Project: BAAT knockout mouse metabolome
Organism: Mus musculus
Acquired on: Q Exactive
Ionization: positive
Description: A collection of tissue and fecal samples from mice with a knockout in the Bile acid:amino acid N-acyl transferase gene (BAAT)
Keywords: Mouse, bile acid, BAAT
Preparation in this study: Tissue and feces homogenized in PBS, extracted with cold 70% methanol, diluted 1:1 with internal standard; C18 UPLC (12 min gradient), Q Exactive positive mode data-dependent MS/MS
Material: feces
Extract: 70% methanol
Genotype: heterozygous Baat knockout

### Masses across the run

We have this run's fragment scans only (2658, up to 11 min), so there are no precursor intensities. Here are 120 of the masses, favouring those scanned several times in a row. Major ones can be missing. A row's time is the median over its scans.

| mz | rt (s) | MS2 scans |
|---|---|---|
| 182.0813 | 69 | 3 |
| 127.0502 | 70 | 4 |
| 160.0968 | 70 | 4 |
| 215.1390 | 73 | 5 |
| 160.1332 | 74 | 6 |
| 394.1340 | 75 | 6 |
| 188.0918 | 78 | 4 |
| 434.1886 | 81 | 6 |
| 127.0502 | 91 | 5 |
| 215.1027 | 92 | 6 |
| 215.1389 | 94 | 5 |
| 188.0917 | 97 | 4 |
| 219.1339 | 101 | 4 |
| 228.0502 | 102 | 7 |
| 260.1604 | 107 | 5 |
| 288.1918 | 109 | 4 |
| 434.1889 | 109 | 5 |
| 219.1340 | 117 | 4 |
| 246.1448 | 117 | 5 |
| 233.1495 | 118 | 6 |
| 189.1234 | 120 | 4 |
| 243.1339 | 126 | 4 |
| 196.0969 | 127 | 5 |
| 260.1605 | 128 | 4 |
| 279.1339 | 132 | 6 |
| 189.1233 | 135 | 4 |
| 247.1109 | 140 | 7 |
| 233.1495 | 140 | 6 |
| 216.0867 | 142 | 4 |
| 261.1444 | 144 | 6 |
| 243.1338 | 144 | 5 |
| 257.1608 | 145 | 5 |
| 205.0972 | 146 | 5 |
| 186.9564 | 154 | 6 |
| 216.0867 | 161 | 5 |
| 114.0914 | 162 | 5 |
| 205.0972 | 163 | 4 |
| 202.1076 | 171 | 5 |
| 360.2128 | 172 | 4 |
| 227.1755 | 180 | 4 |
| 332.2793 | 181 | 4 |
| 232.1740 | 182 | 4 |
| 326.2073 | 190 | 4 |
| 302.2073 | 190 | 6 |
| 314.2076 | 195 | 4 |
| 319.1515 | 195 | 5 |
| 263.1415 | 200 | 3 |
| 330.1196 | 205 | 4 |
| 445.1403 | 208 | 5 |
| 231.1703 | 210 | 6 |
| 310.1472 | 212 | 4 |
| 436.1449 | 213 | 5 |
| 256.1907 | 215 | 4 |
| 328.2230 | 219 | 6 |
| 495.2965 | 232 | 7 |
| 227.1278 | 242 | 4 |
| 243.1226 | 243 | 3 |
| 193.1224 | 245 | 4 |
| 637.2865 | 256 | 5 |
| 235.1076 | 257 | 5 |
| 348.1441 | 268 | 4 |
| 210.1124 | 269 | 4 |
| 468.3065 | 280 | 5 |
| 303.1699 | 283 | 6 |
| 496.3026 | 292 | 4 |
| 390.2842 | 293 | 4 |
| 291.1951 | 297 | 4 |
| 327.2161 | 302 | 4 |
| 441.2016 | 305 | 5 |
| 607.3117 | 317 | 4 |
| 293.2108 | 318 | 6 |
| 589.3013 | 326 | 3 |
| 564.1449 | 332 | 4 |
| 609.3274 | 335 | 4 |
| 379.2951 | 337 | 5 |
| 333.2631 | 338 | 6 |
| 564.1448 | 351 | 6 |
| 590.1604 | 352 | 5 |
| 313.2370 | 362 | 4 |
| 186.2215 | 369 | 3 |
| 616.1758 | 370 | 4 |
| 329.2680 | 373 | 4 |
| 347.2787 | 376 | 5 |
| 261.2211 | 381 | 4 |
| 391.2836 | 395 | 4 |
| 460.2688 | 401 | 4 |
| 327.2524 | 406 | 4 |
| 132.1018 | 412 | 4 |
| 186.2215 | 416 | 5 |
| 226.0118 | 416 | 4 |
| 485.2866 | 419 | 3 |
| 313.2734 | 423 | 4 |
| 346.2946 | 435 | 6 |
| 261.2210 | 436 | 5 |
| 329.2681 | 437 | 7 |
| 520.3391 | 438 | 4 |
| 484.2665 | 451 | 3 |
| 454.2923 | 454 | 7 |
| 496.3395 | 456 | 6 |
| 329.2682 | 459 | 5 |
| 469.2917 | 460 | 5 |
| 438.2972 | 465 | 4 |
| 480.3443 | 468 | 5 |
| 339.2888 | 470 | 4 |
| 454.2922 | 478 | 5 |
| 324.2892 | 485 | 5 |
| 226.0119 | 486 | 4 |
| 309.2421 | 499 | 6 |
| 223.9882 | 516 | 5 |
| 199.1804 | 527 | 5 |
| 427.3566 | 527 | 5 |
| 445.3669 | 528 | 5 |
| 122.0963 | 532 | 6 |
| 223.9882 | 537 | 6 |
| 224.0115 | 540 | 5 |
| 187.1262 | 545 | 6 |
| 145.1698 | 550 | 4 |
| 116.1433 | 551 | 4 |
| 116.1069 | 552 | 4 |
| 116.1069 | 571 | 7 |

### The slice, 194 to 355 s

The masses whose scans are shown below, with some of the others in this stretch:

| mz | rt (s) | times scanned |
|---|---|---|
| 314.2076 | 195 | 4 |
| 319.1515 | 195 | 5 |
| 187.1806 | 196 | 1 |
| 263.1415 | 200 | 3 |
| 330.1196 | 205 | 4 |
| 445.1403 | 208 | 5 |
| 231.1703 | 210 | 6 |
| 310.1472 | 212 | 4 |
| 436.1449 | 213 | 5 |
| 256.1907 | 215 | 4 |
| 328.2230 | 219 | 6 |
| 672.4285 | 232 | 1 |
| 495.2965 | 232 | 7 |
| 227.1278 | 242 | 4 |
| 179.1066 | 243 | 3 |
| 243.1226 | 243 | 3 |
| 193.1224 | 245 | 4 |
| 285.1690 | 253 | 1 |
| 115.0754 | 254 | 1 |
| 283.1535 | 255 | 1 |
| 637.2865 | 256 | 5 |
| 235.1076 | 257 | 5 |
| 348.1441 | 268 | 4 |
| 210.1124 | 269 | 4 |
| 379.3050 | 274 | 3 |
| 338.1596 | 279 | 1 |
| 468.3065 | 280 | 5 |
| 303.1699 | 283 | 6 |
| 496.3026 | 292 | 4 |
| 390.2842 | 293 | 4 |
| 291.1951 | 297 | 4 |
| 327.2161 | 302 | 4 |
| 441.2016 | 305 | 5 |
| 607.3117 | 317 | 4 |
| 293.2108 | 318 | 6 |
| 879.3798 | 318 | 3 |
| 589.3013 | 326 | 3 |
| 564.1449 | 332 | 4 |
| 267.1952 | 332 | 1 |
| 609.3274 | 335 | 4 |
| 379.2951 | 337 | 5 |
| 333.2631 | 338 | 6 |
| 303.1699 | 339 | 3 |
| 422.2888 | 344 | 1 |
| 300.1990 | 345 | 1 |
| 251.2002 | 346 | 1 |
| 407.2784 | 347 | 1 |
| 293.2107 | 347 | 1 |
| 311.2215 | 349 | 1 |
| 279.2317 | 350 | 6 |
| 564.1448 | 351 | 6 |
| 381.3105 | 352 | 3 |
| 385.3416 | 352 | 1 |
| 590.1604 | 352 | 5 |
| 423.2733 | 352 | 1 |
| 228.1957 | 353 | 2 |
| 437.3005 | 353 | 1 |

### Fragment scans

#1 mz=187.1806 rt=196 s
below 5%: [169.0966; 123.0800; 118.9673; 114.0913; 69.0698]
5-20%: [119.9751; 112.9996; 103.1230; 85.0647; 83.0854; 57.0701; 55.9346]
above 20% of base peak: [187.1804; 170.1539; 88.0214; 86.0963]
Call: Ion C10H23N2O+, likely [M+H]+ of C10H22N2O; structure open. Estimated probability 0.96.
Peak formulas, by exact mass: 57.0701 C4H9+ (C6H14N2O lost) | 69.0698 C5H9+ (C5H14N2O lost) | 83.0854 C6H11+ (C4H12N2O lost) | 85.0647 C5H9O+ (C5H14N2 lost) | 86.0963 C5H12N+ (C5H11NO lost) | 103.1230 C5H15N2+ (C5H8O lost) | 114.0913 C6H12NO+ (C4H11N lost) | 170.1539 C10H20NO+ (NH3 lost) | 187.1804 C10H23N2O+ (precursor)

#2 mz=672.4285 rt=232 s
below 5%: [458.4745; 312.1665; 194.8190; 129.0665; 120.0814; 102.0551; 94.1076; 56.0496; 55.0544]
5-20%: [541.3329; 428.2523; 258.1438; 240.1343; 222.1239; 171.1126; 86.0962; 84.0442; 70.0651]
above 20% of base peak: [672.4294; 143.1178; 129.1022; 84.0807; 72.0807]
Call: Ion C31H58N7O9+, likely [M+H]+ of C31H57N7O9; structure open. Estimated probability 0.98.
Peak formulas, by exact mass: 56.0496 C3H6N+ | 70.0651 C4H8N+ | 72.0807 C4H10N+ | 84.0442 C4H6NO+ | 84.0807 C5H10N+ | 86.0962 C5H12N+ | 102.0551 C4H8NO2+ | 129.0665 C5H9N2O2+ | 129.1022 C6H13N2O+ | 143.1178 C7H15N2O+ | 171.1126 C8H15N2O2+ | 222.1239 C11H16N3O2+ | 240.1343 C11H18N3O3+ | 258.1438 C11H20N3O4+ | 541.3329 C25H45N6O7+ (C6H13NO2 lost) | 672.4294 C31H58N7O9+ (precursor)

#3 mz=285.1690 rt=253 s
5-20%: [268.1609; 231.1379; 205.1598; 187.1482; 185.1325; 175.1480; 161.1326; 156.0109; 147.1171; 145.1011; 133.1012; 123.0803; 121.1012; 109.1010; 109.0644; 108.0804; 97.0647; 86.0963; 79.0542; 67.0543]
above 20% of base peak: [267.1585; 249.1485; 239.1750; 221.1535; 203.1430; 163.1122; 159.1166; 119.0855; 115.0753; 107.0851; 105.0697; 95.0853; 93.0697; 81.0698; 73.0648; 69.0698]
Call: Composition C15H25O5+; not identified further. Estimated probability 1.00.
Peak formulas, by exact mass: 67.0543 C5H7+ | 69.0698 C5H9+ | 73.0648 C4H9O+ | 79.0542 C6H7+ | 81.0698 C6H9+ | 93.0697 C7H9+ (C8H16O5 lost) | 95.0853 C7H11+ (C8H14O5 lost) | 97.0647 C6H9O+ (C9H16O4 lost) | 105.0697 C8H9+ (C7H16O5 lost) | 107.0851 C8H11+ (C7H14O5 lost) | 109.0644 C7H9O+ (C8H16O4 lost) | 109.1010 C8H13+ (C7H12O5 lost) | 115.0753 C6H11O2+ (C9H14O3 lost) | 119.0855 C9H11+ (C6H14O5 lost) | 121.1012 C9H13+ (C6H12O5 lost) | 123.0803 C8H11O+ (C7H14O4 lost) | 133.1012 C10H13+ (C5H12O5 lost) | 145.1011 C11H13+ | 147.1171 C11H15+ (C4H10O5 lost) | 159.1166 C12H15+ | 161.1326 C12H17+ (C3H8O5 lost) | 163.1122 C11H15O+ (C4H10O4 lost) | 175.1480 C13H19+ (C2H6O5 lost) | 185.1325 C14H17+ | 187.1482 C14H19+ | 203.1430 C14H19O+ | 221.1535 C14H21O2+ (CH2O2 + H2O lost) | 231.1379 C15H19O2+ (3 H2O lost) | 249.1485 C15H21O3+ (2 H2O lost) | 267.1585 C15H23O4+ (H2O lost)

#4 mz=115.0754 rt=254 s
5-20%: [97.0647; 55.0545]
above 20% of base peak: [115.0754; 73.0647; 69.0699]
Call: Composition C6H11O2+; not identified further. Estimated probability 1.00. Class: Lactones.
Peak formulas, by exact mass: 55.0545 C4H7+ (C2H4O2 lost) | 69.0699 C5H9+ (CH2O2 lost) | 73.0647 C4H9O+ (C2H2O lost) | 97.0647 C6H9O+ (H2O lost) | 115.0754 C6H11O2+ (precursor)

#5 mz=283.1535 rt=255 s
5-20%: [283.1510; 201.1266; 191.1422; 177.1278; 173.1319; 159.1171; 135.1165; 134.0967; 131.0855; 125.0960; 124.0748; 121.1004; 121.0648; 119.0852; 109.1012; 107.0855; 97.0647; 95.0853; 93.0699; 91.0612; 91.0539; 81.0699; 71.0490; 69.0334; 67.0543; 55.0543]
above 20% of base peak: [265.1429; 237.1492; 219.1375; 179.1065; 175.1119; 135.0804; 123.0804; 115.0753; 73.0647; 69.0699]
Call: Composition C15H23O5+; not identified further. Estimated probability 1.00.
Peak formulas, by exact mass: 55.0543 C4H7+ | 67.0543 C5H7+ | 69.0334 C4H5O+ | 69.0699 C5H9+ | 71.0490 C4H7O+ | 73.0647 C4H9O+ | 81.0699 C6H9+ | 91.0539 C7H7+ (C8H16O5 lost) | 93.0699 C7H9+ (C8H14O5 lost) | 95.0853 C7H11+ (C8H12O5 lost) | 97.0647 C6H9O+ (C9H14O4 lost) | 107.0855 C8H11+ (C7H12O5 lost) | 109.1012 C8H13+ (C7H10O5 lost) | 115.0753 C6H11O2+ (C9H12O3 lost) | 119.0852 C9H11+ (C6H12O5 lost) | 121.0648 C8H9O+ (C7H14O4 lost) | 121.1004 C9H13+ (C6H10O5 lost) | 123.0804 C8H11O+ (C7H12O4 lost) | 125.0960 C8H13O+ (C7H10O4 lost) | 131.0855 C10H11+ (C5H12O5 lost) | 135.0804 C9H11O+ (C6H12O4 lost) | 135.1165 C10H15+ (C5H8O5 lost) | 159.1171 C12H15+ (C3H8O5 lost) | 173.1319 C13H17+ (C2H6O5 lost) | 175.1119 C12H15O+ (C3H8O4 lost) | 177.1278 C12H17O+ (C3H6O4 lost) | 179.1065 C11H15O2+ (C4H8O3 lost) | 191.1422 C13H19O+ (C2H4O4 lost) | 201.1266 C14H17O+ | 219.1375 C14H19O2+ (CH2O2 + H2O lost) | 237.1492 C14H21O3+ (CH2O2 lost) | 265.1429 C15H21O4+ (H2O lost) | 283.1510 C15H23O5+ (precursor)

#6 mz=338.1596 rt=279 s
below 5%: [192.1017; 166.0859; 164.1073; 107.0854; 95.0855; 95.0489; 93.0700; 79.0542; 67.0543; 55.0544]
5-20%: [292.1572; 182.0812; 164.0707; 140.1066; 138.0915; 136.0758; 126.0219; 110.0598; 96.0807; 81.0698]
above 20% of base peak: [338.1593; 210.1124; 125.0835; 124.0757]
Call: Ion C17H24NO6+, likely [M+H]+ of C17H23NO6; structure open. Estimated probability 0.80.
Peak formulas, by exact mass: 79.0542 C6H7+ | 81.0698 C6H9+ | 93.0700 C7H9+ | 96.0807 C6H10N+ | 107.0854 C8H11+ | 110.0598 C6H8NO+ | 124.0757 C7H10NO+ | 136.0758 C8H10NO+ | 138.0915 C8H12NO+ | 140.1066 C8H14NO+ (C9H10O5 lost) | 164.0707 C9H10NO2+ (C8H14O4 lost) | 166.0859 C9H12NO2+ (C8H12O4 lost) | 182.0812 C9H12NO3+ (C8H12O3 lost) | 210.1124 C11H16NO3+ (C6H8O3 lost) | 338.1593 C17H24NO6+ (precursor)

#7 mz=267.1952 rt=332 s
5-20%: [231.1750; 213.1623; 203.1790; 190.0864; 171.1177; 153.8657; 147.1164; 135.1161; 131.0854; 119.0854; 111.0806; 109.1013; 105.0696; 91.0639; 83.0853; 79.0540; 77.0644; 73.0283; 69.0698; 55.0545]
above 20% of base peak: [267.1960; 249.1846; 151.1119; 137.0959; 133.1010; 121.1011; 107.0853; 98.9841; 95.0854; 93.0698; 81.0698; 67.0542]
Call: Composition C16H27O3+; not identified further. Estimated probability 0.99.
Peak formulas, by exact mass: 55.0545 C4H7+ | 67.0542 C5H7+ | 69.0698 C5H9+ (C11H18O3 lost) | 73.0283 C3H5O2+ (C13H22O lost) | 79.0540 C6H7+ (C10H20O3 lost) | 81.0698 C6H9+ (C10H18O3 lost) | 83.0853 C6H11+ (C10H16O3 lost) | 93.0698 C7H9+ (C9H18O3 lost) | 95.0854 C7H11+ (C9H16O3 lost) | 105.0696 C8H9+ (C8H18O3 lost) | 107.0853 C8H11+ (C8H16O3 lost) | 109.1013 C8H13+ (C8H14O3 lost) | 111.0806 C7H11O+ (C9H16O2 lost) | 119.0854 C9H11+ (C7H16O3 lost) | 121.1011 C9H13+ (C7H14O3 lost) | 131.0854 C10H11+ | 133.1010 C10H13+ (C6H14O3 lost) | 135.1161 C10H15+ (C6H12O3 lost) | 137.0959 C9H13O+ (C7H14O2 lost) | 147.1164 C11H15+ (C5H12O3 lost) | 151.1119 C10H15O+ (C6H12O2 lost) | 203.1790 C15H23+ (CH2O2 + H2O lost) | 231.1750 C16H23O+ (2 H2O lost) | 249.1846 C16H25O2+ (H2O lost) | 267.1960 C16H27O3+ (precursor)
Structure candidates for C16H26O3 [M+H]+, most likely first: 3,4-Dimethyl-5-propyl-2-furanheptanoic acid, CCCc1oc(CCCCCCC(=O)O)c(C)c1C, p=8% | 5-Butyl-2-furanoctanoic acid, CCCCc1ccc(CCCCCCCC(=O)O)o1, p=5% | something else, p=87%

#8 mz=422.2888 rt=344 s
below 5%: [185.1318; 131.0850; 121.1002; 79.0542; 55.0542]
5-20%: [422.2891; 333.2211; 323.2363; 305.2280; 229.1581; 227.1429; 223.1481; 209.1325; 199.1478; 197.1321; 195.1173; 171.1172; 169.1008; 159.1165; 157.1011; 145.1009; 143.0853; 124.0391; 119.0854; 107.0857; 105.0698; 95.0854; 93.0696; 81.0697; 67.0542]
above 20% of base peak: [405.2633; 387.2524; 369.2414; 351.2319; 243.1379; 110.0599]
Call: Composition C24H40NO5+; not identified further. Estimated probability 0.91. Class: Steroids and steroid derivatives.
Peak formulas, by exact mass: 55.0542 C4H7+ | 67.0542 C5H7+ | 79.0542 C6H7+ | 81.0697 C6H9+ | 93.0696 C7H9+ | 95.0854 C7H11+ | 105.0698 C8H9+ | 107.0857 C8H11+ | 119.0854 C9H11+ | 121.1002 C9H13+ | 131.0850 C10H11+ | 143.0853 C11H11+ | 145.1009 C11H13+ | 157.1011 C12H13+ | 159.1165 C12H15+ | 169.1008 C13H13+ | 171.1172 C13H15+ | 185.1318 C14H17+ | 195.1173 C15H15+ | 197.1321 C15H17+ | 199.1478 C15H19+ | 209.1325 C16H17+ | 223.1481 C17H19+ | 227.1429 C16H19O+ | 229.1581 C16H21O+ (C8H19NO4 lost) | 323.2363 C23H31O+ | 333.2211 C24H29O+ | 351.2319 C24H31O2+ | 369.2414 C24H33O3+ (2 H2O + NH3 lost) | 387.2524 C24H35O4+ (H2O + NH3 lost) | 405.2633 C24H37O5+ (NH3 lost) | 422.2891 C24H40NO5+ (precursor)

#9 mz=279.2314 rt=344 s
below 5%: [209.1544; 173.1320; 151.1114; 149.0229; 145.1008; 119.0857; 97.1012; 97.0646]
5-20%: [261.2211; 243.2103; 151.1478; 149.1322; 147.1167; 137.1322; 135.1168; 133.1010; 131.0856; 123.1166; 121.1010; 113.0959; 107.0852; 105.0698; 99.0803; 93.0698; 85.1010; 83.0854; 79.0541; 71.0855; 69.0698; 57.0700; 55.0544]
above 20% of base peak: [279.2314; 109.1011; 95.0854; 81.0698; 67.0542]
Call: Composition C18H31O2+; not identified further. Estimated probability 1.00. Class: Fatty Acyls.
Peak formulas, by exact mass: 55.0544 C4H7+ | 57.0700 C4H9+ | 67.0542 C5H7+ | 69.0698 C5H9+ | 71.0855 C5H11+ | 79.0541 C6H7+ | 81.0698 C6H9+ (C12H22O2 lost) | 83.0854 C6H11+ (C12H20O2 lost) | 85.1010 C6H13+ (C12H18O2 lost) | 93.0698 C7H9+ (C11H22O2 lost) | 95.0854 C7H11+ (C11H20O2 lost) | 97.1012 C7H13+ (C11H18O2 lost) | 99.0803 C6H11O+ (C12H20O lost) | 105.0698 C8H9+ (C10H22O2 lost) | 107.0852 C8H11+ (C10H20O2 lost) | 109.1011 C8H13+ (C10H18O2 lost) | 113.0959 C7H13O+ (C11H18O lost) | 119.0857 C9H11+ (C9H20O2 lost) | 121.1010 C9H13+ (C9H18O2 lost) | 123.1166 C9H15+ (C9H16O2 lost) | 131.0856 C10H11+ | 133.1010 C10H13+ (C8H18O2 lost) | 135.1168 C10H15+ (C8H16O2 lost) | 137.1322 C10H17+ (C8H14O2 lost) | 145.1008 C11H13+ | 147.1167 C11H15+ (C7H16O2 lost) | 149.1322 C11H17+ (C7H14O2 lost) | 151.1114 C10H15O+ (C8H16O lost) | 151.1478 C11H19+ (C7H12O2 lost) | 209.1544 C13H21O2+ (C5H10 lost) | 243.2103 C18H27+ (2 H2O lost) | 261.2211 C18H29O+ (H2O lost) | 279.2314 C18H31O2+ (precursor)

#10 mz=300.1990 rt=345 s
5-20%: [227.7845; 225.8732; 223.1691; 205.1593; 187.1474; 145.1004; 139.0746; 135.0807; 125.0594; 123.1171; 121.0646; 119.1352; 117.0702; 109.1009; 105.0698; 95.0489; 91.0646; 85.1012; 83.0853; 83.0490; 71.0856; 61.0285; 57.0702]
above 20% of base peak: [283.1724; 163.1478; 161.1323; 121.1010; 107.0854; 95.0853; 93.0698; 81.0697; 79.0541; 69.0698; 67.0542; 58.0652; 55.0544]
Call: Composition C16H30NO2S+; not identified further. Estimated probability 0.93.
Peak formulas, by exact mass: 55.0544 C4H7+ | 57.0702 C4H9+ | 58.0652 C3H8N+ | 61.0285 C2H5O2+ | 67.0542 C5H7+ | 69.0698 C5H9+ | 71.0856 C5H11+ | 79.0541 C6H7+ | 81.0697 C6H9+ | 83.0490 C5H7O+ | 83.0853 C6H11+ | 85.1012 C6H13+ | 93.0698 C7H9+ | 95.0489 C6H7O+ | 95.0853 C7H11+ | 105.0698 C8H9+ | 107.0854 C8H11+ (C8H19NO2S lost) | 109.1009 C8H13+ (C8H17NO2S lost) | 117.0702 C9H9+ | 121.0646 C8H9O+ | 121.1010 C9H13+ (C7H17NO2S lost) | 123.1171 C9H15+ (C7H15NO2S lost) | 125.0594 C7H9O2+ (C9H21NS lost) | 135.0807 C9H11O+ | 139.0746 C8H11O2+ (C8H19NS lost) | 145.1004 C11H13+ | 161.1323 C12H17+ | 163.1478 C12H19+ (C4H11NO2S lost) | 187.1474 C14H19+ | 205.1593 C14H21O+ | 223.1691 C14H23O2+ (C2H7NS lost) | 283.1724 C16H27O2S+ (NH3 lost)

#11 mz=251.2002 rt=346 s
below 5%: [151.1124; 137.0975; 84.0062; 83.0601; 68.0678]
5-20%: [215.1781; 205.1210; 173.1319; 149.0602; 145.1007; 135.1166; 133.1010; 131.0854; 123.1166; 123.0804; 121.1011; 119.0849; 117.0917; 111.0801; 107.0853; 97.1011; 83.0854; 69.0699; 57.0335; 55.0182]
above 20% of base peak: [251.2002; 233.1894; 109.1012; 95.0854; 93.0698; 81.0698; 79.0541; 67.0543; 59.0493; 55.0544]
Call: Composition C16H27O2+; not identified further. Estimated probability 1.00. Class: Fatty Acyls.
Peak formulas, by exact mass: 55.0182 C3H3O+ (C13H24O lost) | 55.0544 C4H7+ (C12H20O2 lost) | 57.0335 C3H5O+ (C13H22O lost) | 59.0493 C3H7O+ (C13H20O lost) | 67.0543 C5H7+ (C11H20O2 lost) | 69.0699 C5H9+ (C11H18O2 lost) | 79.0541 C6H7+ (C10H20O2 lost) | 81.0698 C6H9+ (C10H18O2 lost) | 83.0854 C6H11+ (C10H16O2 lost) | 93.0698 C7H9+ (C9H18O2 lost) | 95.0854 C7H11+ (C9H16O2 lost) | 97.1011 C7H13+ (C9H14O2 lost) | 107.0853 C8H11+ (C8H16O2 lost) | 109.1012 C8H13+ (C8H14O2 lost) | 111.0801 C7H11O+ (C9H16O lost) | 117.0917 C6H13O2+ (C10H14 lost) | 119.0849 C9H11+ (C7H16O2 lost) | 121.1011 C9H13+ (C7H14O2 lost) | 123.0804 C8H11O+ (C8H16O lost) | 123.1166 C9H15+ (C7H12O2 lost) | 131.0854 C10H11+ | 133.1010 C10H13+ (C6H14O2 lost) | 135.1166 C10H15+ (C6H12O2 lost) | 151.1124 C10H15O+ (C6H12O lost) | 173.1319 C13H17+ | 233.1894 C16H25O+ (H2O lost) | 251.2002 C16H27O2+ (precursor)

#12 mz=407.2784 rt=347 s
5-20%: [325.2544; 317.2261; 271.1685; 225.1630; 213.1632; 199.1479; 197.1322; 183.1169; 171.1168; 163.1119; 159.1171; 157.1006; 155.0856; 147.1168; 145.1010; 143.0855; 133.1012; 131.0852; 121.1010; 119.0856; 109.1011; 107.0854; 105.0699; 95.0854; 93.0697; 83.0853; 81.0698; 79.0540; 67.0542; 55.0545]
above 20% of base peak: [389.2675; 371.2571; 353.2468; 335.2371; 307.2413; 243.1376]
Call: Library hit: 3-alpha-7-beta-12-keto; C24H38O5; [M+H]+; CC(CCC(=O)O)C1CCC2C3C(O)CC4CC(O)CCC4(C)C3CC(=O)C12C. Class: Steroids and steroid derivatives.
Peak formulas, by exact mass: 81.0698 C6H9+ | 93.0697 C7H9+ | 95.0854 C7H11+ | 105.0699 C8H9+ | 107.0854 C8H11+ | 109.1011 C8H13+ | 119.0856 C9H11+ | 121.1010 C9H13+ | 131.0852 C10H11+ | 133.1012 C10H13+ | 143.0855 C11H11+ | 145.1010 C11H13+ | 147.1168 C11H15+ | 157.1006 C12H13+ | 159.1171 C12H15+ | 163.1119 C11H15O+ | 171.1168 C13H15+ | 183.1169 C14H15+ | 197.1322 C15H17+ | 199.1479 C15H19+ | 213.1632 C16H21+ (C8H18O5 lost) | 307.2413 C23H31+ | 317.2261 C24H29+ | 335.2371 C24H31O+ | 353.2468 C24H33O2+ (3 H2O lost) | 371.2571 C24H35O3+ (2 H2O lost) | 389.2675 C24H37O4+ (H2O lost)

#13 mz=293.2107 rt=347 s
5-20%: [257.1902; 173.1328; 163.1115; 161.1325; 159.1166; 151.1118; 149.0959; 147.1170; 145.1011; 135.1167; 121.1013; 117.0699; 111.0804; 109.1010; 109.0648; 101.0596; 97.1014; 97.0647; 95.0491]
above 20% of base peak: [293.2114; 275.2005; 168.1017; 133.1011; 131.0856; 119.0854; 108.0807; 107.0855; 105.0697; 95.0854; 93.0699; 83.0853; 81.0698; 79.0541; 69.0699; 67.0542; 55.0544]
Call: Composition C18H29O3+; not identified further. Estimated probability 1.00. Class: Fatty Acyls.
Peak formulas, by exact mass: 55.0544 C4H7+ | 67.0542 C5H7+ | 69.0699 C5H9+ | 79.0541 C6H7+ | 81.0698 C6H9+ | 83.0853 C6H11+ | 93.0699 C7H9+ | 95.0491 C6H7O+ (C12H22O2 lost) | 95.0854 C7H11+ (C11H18O3 lost) | 97.0647 C6H9O+ (C12H20O2 lost) | 97.1014 C7H13+ (C11H16O3 lost) | 101.0596 C5H9O2+ (C13H20O lost) | 105.0697 C8H9+ (C10H20O3 lost) | 107.0855 C8H11+ (C10H18O3 lost) | 109.0648 C7H9O+ (C11H20O2 lost) | 109.1010 C8H13+ (C10H16O3 lost) | 111.0804 C7H11O+ (C11H18O2 lost) | 117.0699 C9H9+ (C9H20O3 lost) | 119.0854 C9H11+ (C9H18O3 lost) | 121.1013 C9H13+ (C9H16O3 lost) | 131.0856 C10H11+ (C8H18O3 lost) | 133.1011 C10H13+ (C8H16O3 lost) | 135.1167 C10H15+ (C8H14O3 lost) | 145.1011 C11H13+ (C7H16O3 lost) | 147.1170 C11H15+ (C7H14O3 lost) | 149.0959 C10H13O+ (C8H16O2 lost) | 151.1118 C10H15O+ (C8H14O2 lost) | 159.1166 C12H15+ (C6H14O3 lost) | 161.1325 C12H17+ (C6H12O3 lost) | 163.1115 C11H15O+ (C7H14O2 lost) | 173.1328 C13H17+ (C5H12O3 lost) | 257.1902 C18H25O+ (2 H2O lost) | 275.2005 C18H27O2+ (H2O lost) | 293.2114 C18H29O3+ (precursor)

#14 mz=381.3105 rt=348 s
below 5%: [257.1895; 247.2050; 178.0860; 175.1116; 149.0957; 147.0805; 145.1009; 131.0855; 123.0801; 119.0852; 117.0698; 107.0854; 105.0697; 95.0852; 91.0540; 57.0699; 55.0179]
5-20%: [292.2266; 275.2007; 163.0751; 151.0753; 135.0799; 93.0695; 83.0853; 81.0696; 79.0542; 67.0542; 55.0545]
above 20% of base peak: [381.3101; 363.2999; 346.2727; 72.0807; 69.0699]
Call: Ion formula probably C22H41N2O3+. Estimated probability 0.56.
Peak formulas, by exact mass: 55.0545 C4H7+ | 57.0699 C4H9+ | 67.0542 C5H7+ | 69.0699 C5H9+ | 72.0807 C4H10N+ | 79.0542 C6H7+ | 81.0696 C6H9+ | 83.0853 C6H11+ | 93.0695 C7H9+ | 105.0697 C8H9+ | 131.0855 C10H11+ | 135.0799 C9H11O+ | 145.1009 C11H13+ | 151.0753 C9H11O2+ | 163.0751 C10H11O2+ | 292.2266 C18H30NO2+ (C4H11NO lost) | 346.2727 C22H36NO2+ (H2O + NH3 lost) | 363.2999 C22H39N2O2+ (H2O lost) | 381.3101 C22H41N2O3+ (precursor)

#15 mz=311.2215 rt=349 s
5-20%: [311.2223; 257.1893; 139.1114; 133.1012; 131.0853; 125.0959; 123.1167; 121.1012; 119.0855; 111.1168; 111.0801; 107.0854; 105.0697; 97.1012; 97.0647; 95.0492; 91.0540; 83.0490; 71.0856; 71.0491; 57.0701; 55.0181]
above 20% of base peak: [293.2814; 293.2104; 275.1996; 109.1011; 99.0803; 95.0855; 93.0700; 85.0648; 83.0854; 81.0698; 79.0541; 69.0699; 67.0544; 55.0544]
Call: Composition C18H31O4+; not identified further. Estimated probability 1.00.
Peak formulas, by exact mass: 55.0181 C3H3O+ | 55.0544 C4H7+ | 57.0701 C4H9+ | 67.0544 C5H7+ | 69.0699 C5H9+ | 71.0491 C4H7O+ | 71.0856 C5H11+ | 79.0541 C6H7+ | 81.0698 C6H9+ | 83.0490 C5H7O+ | 83.0854 C6H11+ | 85.0648 C5H9O+ | 91.0540 C7H7+ | 93.0700 C7H9+ | 95.0492 C6H7O+ | 95.0855 C7H11+ | 97.0647 C6H9O+ | 97.1012 C7H13+ | 99.0803 C6H11O+ | 105.0697 C8H9+ | 107.0854 C8H11+ | 109.1011 C8H13+ | 111.0801 C7H11O+ | 111.1168 C8H15+ | 119.0855 C9H11+ (C9H20O4 lost) | 121.1012 C9H13+ (C9H18O4 lost) | 123.1167 C9H15+ (C9H16O4 lost) | 125.0959 C8H13O+ (C10H18O3 lost) | 131.0853 C10H11+ | 133.1012 C10H13+ (C8H18O4 lost) | 139.1114 C9H15O+ (C9H16O3 lost) | 257.1893 C18H25O+ (3 H2O lost) | 275.1996 C18H27O2+ (2 H2O lost) | 293.2104 C18H29O3+ (H2O lost) | 311.2223 C18H31O4+ (precursor)

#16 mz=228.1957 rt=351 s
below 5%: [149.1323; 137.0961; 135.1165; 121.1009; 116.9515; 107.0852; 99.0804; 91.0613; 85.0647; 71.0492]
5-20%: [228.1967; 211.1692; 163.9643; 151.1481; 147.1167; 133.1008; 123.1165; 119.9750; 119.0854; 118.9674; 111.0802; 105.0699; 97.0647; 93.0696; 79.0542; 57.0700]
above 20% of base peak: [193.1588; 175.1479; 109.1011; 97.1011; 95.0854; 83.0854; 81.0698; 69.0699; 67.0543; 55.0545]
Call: Composition C13H26NO2+; not identified further. Estimated probability 0.99.
Peak formulas, by exact mass: 55.0545 C4H7+ (C9H19NO2 lost) | 57.0700 C4H9+ (C9H17NO2 lost) | 67.0543 C5H7+ (C8H19NO2 lost) | 69.0699 C5H9+ (C8H17NO2 lost) | 79.0542 C6H7+ | 81.0698 C6H9+ (C7H17NO2 lost) | 83.0854 C6H11+ (C7H15NO2 lost) | 93.0696 C7H9+ | 95.0854 C7H11+ (C6H15NO2 lost) | 97.0647 C6H9O+ (C7H17NO lost) | 97.1011 C7H13+ (C6H13NO2 lost) | 105.0699 C8H9+ | 107.0852 C8H11+ | 109.1011 C8H13+ (C5H13NO2 lost) | 111.0802 C7H11O+ (C6H15NO lost) | 119.0854 C9H11+ | 121.1009 C9H13+ | 123.1165 C9H15+ (C4H11NO2 lost) | 133.1008 C10H13+ | 135.1165 C10H15+ | 147.1167 C11H15+ | 151.1481 C11H19+ (C2H7NO2 lost) | 175.1479 C13H19+ (2 H2O + NH3 lost) | 193.1588 C13H21O+ (H2O + NH3 lost) | 211.1692 C13H23O2+ (NH3 lost) | 228.1967 C13H26NO2+ (precursor)

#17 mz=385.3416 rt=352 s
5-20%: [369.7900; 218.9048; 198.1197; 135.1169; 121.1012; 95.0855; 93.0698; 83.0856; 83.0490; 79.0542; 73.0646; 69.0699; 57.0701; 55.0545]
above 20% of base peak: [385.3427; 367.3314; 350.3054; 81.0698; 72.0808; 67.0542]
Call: Ion C22H45N2O3+, likely [M+H]+ of C22H44N2O3; structure open. Estimated probability 0.95.
Peak formulas, by exact mass: 55.0545 C4H7+ | 57.0701 C4H9+ | 67.0542 C5H7+ | 69.0699 C5H9+ | 72.0808 C4H10N+ | 73.0646 C4H9O+ | 79.0542 C6H7+ | 81.0698 C6H9+ | 83.0490 C5H7O+ | 83.0856 C6H11+ | 93.0698 C7H9+ | 95.0855 C7H11+ | 121.1012 C9H13+ | 135.1169 C10H15+ | 350.3054 C22H40NO2+ (H2O + NH3 lost) | 367.3314 C22H43N2O2+ (H2O lost) | 385.3427 C22H45N2O3+ (precursor)

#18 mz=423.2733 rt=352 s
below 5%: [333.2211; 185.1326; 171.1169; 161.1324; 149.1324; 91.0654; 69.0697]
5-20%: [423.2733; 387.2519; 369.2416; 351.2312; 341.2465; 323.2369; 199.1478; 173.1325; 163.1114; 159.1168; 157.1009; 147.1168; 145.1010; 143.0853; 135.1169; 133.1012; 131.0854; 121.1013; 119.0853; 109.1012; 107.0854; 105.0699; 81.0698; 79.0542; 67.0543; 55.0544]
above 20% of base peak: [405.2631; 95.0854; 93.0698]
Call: Ion C24H39O6+, likely [M+H]+ of C24H38O6; structure open. Estimated probability 0.79.
Peak formulas, by exact mass: 55.0544 C4H7+ | 67.0543 C5H7+ | 69.0697 C5H9+ | 79.0542 C6H7+ | 81.0698 C6H9+ | 93.0698 C7H9+ | 95.0854 C7H11+ | 105.0699 C8H9+ | 107.0854 C8H11+ | 109.1012 C8H13+ | 119.0853 C9H11+ | 121.1013 C9H13+ | 131.0854 C10H11+ | 133.1012 C10H13+ | 135.1169 C10H15+ | 143.0853 C11H11+ | 145.1010 C11H13+ | 147.1168 C11H15+ | 149.1324 C11H17+ | 157.1009 C12H13+ | 159.1168 C12H15+ | 161.1324 C12H17+ | 163.1114 C11H15O+ | 171.1169 C13H15+ | 173.1325 C13H17+ | 185.1326 C14H17+ | 199.1478 C15H19+ | 323.2369 C23H31O+ | 333.2211 C24H29O+ | 341.2465 C23H33O2+ | 351.2312 C24H31O2+ | 369.2416 C24H33O3+ (3 H2O lost) | 387.2519 C24H35O4+ (2 H2O lost) | 405.2631 C24H37O5+ (H2O lost) | 423.2733 C24H39O6+ (precursor)

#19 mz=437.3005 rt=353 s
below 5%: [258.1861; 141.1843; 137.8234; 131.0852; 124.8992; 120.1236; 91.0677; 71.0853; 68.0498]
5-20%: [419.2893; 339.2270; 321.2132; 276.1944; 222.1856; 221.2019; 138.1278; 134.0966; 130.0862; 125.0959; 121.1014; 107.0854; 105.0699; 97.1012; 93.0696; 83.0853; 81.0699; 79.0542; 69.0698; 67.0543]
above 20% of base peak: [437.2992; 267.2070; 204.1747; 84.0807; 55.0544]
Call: Ion C24H41N2O5+, likely [M+H]+ of C24H40N2O5; structure open. Estimated probability 0.88.
Peak formulas, by exact mass: 55.0544 C4H7+ | 67.0543 C5H7+ | 68.0498 C4H6N+ | 69.0698 C5H9+ | 71.0853 C5H11+ | 79.0542 C6H7+ | 81.0699 C6H9+ | 83.0853 C6H11+ | 84.0807 C5H10N+ | 93.0696 C7H9+ | 97.1012 C7H13+ | 105.0699 C8H9+ | 107.0854 C8H11+ | 121.1014 C9H13+ | 125.0959 C8H13O+ | 130.0862 C6H12NO2+ | 131.0852 C10H11+ | 134.0966 C9H12N+ | 138.1278 C9H16N+ | 204.1747 C14H22N+ | 221.2019 C14H25N2+ | 222.1856 C14H24NO+ | 267.2070 C15H27N2O2+ (C9H14O3 lost) | 339.2270 C18H31N2O4+ (C6H10O lost) | 419.2893 C24H39N2O4+ (H2O lost) | 437.2992 C24H41N2O5+ (precursor)

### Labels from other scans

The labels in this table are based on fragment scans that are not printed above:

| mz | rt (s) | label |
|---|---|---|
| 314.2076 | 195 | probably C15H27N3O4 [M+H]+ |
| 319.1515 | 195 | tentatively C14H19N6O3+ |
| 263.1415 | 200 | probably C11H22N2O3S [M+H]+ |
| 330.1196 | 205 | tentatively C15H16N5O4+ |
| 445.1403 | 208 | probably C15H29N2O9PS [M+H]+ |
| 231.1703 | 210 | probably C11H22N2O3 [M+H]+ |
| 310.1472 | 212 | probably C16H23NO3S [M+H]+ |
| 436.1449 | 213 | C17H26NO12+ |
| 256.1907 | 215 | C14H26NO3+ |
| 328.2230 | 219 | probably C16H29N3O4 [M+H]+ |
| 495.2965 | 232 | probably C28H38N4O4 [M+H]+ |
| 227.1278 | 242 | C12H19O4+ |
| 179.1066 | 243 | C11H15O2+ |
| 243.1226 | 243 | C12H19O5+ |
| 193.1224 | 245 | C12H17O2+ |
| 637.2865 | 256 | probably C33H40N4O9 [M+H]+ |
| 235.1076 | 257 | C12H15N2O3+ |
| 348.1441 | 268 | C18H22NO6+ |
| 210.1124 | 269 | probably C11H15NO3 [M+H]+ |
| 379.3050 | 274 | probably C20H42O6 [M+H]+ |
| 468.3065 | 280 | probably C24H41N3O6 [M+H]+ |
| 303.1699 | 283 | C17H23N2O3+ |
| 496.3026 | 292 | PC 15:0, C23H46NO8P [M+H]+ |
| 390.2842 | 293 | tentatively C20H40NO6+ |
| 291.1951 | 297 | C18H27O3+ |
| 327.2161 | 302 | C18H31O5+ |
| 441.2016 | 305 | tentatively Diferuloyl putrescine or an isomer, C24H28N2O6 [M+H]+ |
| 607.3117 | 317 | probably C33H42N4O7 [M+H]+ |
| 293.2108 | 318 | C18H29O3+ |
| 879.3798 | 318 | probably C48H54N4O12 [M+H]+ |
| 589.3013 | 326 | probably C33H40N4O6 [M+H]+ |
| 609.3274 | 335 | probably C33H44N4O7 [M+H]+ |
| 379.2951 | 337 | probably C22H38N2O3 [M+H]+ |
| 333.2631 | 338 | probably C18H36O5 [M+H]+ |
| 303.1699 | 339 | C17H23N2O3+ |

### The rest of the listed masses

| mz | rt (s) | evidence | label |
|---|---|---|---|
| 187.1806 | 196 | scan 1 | probably C10H22N2O [M+H]+ |
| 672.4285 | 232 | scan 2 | probably C31H57N7O9 [M+H]+ |
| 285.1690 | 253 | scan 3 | C15H25O5+ |
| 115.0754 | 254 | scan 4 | C6H11O2+ |
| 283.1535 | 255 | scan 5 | C15H23O5+ |
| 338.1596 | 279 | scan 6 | probably C17H23NO6 [M+H]+ |
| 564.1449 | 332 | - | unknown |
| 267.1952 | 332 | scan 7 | C16H27O3+ |
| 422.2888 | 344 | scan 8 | C24H40NO5+ |
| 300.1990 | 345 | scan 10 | C16H30NO2S+ |
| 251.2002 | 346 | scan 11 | C16H27O2+ |
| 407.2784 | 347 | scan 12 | putatively 3-alpha-7-beta-12-keto, C24H38O5 [M+H]+ |
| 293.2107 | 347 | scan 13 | C18H29O3+ |
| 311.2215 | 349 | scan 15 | C18H31O4+ |
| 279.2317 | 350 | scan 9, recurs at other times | C18H31O2+ (perhaps background, or a peak's tail) |
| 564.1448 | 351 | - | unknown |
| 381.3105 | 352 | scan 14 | tentatively C22H41N2O3+ |
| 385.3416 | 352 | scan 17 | probably C22H44N2O3 [M+H]+ |
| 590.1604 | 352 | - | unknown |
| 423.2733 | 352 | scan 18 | probably C24H38O6 [M+H]+ |
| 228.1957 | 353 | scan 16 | C13H26NO2+ |
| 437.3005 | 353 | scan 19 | probably C24H40N2O5 [M+H]+ |